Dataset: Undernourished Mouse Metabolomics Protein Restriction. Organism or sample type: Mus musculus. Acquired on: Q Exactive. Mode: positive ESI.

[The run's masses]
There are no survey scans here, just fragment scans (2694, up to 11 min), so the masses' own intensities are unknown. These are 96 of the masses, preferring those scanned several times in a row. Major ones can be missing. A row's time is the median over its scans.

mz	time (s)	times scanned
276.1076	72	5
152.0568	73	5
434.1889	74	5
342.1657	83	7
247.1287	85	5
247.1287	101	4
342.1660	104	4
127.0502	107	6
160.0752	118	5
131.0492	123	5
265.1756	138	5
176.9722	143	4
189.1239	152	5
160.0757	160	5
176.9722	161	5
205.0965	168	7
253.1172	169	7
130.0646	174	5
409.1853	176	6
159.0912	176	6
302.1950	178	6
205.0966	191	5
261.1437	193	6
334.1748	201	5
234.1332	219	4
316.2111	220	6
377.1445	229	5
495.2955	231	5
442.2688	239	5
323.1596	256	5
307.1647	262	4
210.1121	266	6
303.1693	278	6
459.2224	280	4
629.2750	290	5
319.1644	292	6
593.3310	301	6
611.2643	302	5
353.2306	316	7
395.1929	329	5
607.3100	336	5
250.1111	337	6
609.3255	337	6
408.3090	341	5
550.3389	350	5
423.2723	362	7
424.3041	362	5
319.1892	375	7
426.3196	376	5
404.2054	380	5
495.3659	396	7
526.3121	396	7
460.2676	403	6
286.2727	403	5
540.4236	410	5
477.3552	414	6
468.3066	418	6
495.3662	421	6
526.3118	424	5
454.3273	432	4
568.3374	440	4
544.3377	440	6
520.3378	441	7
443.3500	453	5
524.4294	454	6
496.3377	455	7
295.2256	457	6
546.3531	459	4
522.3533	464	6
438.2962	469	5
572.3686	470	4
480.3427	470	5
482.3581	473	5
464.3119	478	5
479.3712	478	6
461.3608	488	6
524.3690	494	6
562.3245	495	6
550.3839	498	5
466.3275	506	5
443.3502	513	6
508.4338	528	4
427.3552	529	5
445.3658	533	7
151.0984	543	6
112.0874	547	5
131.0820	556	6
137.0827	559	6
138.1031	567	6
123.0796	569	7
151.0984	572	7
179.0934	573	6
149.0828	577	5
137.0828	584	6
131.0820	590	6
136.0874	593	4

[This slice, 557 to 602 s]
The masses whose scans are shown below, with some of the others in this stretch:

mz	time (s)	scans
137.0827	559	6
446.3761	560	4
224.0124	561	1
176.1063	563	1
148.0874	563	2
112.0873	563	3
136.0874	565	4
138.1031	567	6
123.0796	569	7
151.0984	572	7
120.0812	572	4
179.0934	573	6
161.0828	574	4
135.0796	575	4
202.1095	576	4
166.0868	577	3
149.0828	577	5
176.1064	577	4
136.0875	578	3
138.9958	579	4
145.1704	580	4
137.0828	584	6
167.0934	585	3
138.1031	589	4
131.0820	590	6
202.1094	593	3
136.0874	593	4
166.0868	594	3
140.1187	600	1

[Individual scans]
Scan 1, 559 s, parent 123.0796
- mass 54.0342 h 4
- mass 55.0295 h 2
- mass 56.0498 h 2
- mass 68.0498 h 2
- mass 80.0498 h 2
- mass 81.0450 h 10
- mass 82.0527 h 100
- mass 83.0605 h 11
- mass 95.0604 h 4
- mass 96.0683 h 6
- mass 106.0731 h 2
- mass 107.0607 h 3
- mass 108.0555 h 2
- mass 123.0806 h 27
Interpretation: Composition C8H11O+; not identified further. This scan alone may not settle the call. Some main peaks are unassigned, so the spectrum may be mixed.

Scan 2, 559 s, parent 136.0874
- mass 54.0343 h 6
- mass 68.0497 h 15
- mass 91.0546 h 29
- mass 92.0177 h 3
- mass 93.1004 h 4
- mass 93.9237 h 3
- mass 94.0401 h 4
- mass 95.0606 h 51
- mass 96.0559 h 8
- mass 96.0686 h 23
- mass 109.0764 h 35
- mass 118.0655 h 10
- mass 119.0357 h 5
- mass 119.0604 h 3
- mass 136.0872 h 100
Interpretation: Precursor loses HCN to 109.0764. Low-mass fragments fit 109.0764 C6H9N2+, 95.0606 C5H7N2+, 91.0546 C7H7+, 68.0497 C4H6N+, 54.0343 C3H4N+. Often a marker: 91.0546 (benzyl or tropylium); isomers are possible.

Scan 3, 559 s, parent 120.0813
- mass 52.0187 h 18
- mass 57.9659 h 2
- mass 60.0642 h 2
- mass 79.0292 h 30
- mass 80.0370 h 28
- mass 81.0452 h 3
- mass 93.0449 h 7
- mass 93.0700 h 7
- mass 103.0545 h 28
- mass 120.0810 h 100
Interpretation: Composition C8H10N+; not identified further.

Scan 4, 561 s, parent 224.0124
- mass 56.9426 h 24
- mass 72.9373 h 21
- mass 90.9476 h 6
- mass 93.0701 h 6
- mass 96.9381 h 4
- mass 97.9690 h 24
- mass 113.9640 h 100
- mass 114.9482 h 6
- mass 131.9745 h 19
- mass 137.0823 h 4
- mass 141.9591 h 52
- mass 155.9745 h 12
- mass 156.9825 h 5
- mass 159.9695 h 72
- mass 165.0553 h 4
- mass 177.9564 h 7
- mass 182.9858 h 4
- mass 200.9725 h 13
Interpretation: Reads as inorganic or metal-containing ion. Estimated probability 0.80.

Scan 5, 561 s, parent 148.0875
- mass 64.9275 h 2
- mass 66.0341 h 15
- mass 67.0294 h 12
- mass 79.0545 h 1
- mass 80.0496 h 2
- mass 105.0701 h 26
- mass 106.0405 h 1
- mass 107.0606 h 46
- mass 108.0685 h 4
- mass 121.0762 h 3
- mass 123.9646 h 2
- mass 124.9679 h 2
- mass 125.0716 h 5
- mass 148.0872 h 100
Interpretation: Tentative composition C8H10N3+. This scan alone may not settle the call. Estimated probability 0.84.
Fragment ions: 66.0341: C4H4N+ (loss of C4H6N2) | 67.0294: C3H3N2+ (loss of C5H7N) | 80.0496: C5H6N+ (loss of C3H4N2) | 107.0606: C6H7N2+ (loss of C2H3N) | 121.0762: C7H9N2+ (loss of HCN) | 148.0872: precursor

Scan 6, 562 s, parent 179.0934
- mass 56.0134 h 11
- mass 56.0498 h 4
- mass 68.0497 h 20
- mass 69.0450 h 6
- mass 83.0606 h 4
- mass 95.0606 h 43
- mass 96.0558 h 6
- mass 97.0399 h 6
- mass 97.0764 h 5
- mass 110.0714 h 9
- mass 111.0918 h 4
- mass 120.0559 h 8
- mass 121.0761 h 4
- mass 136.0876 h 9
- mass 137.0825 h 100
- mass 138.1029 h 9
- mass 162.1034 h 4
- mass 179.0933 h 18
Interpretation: Composition C8H11N4O+; not identified further.

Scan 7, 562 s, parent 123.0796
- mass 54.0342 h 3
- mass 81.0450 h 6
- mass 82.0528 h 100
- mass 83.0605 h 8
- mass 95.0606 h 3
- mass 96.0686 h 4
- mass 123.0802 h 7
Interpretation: Composition C8H11O+; not identified further. This scan alone may not settle the call. Some main peaks are unassigned, so the spectrum may be mixed.

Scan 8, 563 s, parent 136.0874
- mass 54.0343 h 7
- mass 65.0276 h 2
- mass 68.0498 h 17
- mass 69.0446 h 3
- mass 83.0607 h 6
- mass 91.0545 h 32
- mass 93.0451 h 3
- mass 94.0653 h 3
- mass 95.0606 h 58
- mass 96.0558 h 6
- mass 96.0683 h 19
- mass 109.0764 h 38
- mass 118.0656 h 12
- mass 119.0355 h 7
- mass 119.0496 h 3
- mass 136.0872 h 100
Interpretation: Tentative composition C7H10N3+. This scan alone may not settle the call. Estimated probability 0.69.
Fragment ions: 54.0343: C3H4N+ (loss of C4H6N2) | 68.0498: C4H6N+ (loss of C3H4N2) | 69.0446: C3H5N2+ (loss of C4H5N) | 83.0607: C4H7N2+ (loss of C3H3N) | 93.0451: C5H5N2+ (loss of C2H5N) | 94.0653: C6H8N+ (loss of CH2N2) | 95.0606: C5H7N2+ (loss of C2H3N) | 96.0558: C4H6N3+ (loss of C3H4) | 109.0764: C6H9N2+ (loss of HCN) | 136.0872: precursor

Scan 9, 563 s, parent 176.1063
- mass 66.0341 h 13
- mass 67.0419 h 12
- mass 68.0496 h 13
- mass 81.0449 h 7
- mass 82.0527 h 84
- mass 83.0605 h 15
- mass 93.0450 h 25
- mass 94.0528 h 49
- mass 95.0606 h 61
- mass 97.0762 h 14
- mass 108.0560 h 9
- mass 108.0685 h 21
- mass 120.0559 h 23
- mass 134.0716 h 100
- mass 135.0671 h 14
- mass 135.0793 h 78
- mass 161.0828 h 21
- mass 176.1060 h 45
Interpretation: Tentative composition C11H14NO+. This scan alone may not settle the call. Estimated probability 0.86.
Fragment ions: 66.0341: C4H4N+ (loss of C7H10O) | 68.0496: C4H6N+ (loss of C7H8O) | 120.0559: C8H8O+• | 134.0716: C9H10O+• | 135.0671: C8H9NO+• | 135.0793: C9H11O+ (loss of C2H3N) | 161.0828: C10H11NO+• | 176.1060: precursor

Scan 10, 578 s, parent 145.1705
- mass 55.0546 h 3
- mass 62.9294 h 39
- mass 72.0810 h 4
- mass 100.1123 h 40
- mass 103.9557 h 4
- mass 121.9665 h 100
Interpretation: C8H21N2+; most likely C8H20N2 as [M+H]+. No structure assigned. Some main peaks are unassigned, so the spectrum may be mixed.

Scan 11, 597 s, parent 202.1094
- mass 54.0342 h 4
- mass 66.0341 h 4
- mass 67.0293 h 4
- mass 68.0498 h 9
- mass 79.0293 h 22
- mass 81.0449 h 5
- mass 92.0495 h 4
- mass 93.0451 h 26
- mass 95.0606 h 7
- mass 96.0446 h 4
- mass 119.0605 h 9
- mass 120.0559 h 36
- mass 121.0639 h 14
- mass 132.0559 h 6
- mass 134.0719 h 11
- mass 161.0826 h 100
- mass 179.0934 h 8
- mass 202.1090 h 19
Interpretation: Composition C10H12N5+; not identified further.

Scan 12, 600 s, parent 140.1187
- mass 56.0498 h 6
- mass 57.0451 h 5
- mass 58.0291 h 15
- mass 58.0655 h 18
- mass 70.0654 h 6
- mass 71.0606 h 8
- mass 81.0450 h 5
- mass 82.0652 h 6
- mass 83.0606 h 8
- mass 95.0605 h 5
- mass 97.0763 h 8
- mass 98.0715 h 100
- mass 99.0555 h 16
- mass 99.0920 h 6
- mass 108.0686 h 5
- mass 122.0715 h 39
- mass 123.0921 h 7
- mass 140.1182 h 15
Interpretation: C7H14N3+; most likely C7H13N3 as [M+H]+. No structure assigned. Estimated probability 0.88.
Fragment ions: 56.0498: C3H6N+ (loss of C4H8N2) | 57.0451: C2H5N2+ (loss of C5H9N) | 58.0655: C3H8N+ (loss of C4H6N2) | 70.0654: C4H8N+ (loss of C3H6N2) | 71.0606: C3H7N2+ (loss of C4H7N) | 81.0450: C4H5N2+ (loss of C3H9N) | 82.0652: C5H8N+ (loss of C2H6N2) | 83.0606: C4H7N2+ (loss of C3H7N) | 95.0605: C5H7N2+ (loss of C2H7N) | 97.0763: C5H9N2+ (loss of C2H5N) | 98.0715: C4H8N3+ (loss of C3H6) | 99.0920: C5H11N2+ (loss of C2H3N) | 123.0921: C7H11N2+ (loss of NH3) | 140.1182: precursor

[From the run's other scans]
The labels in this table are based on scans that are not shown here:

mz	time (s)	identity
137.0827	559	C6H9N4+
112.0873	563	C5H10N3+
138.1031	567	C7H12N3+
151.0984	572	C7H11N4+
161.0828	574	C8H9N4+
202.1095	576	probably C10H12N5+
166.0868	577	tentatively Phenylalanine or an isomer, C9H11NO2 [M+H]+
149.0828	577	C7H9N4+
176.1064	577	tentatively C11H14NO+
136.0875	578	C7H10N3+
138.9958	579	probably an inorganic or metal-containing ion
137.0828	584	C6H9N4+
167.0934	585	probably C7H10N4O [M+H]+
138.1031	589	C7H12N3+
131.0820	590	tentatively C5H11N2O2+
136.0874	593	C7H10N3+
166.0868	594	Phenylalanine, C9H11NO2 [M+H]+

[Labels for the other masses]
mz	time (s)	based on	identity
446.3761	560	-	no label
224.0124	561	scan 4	probably an inorganic or metal-containing ion
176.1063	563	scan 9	tentatively C11H14NO+
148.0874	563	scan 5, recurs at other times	tentatively C8H10N3+ (perhaps background, or a peak's tail)
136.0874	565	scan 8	tentatively C7H10N3+
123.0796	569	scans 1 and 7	probably C8H11O+ (the spectrum may be mixed)
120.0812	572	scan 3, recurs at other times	probably C8H10N+ (perhaps background, or a peak's tail)
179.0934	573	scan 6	probably C8H11N4O+
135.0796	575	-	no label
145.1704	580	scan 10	probably C8H20N2 [M+H]+ (the spectrum may be mixed)
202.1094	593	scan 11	probably C10H12N5+
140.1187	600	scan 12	probably C7H13N3 [M+H]+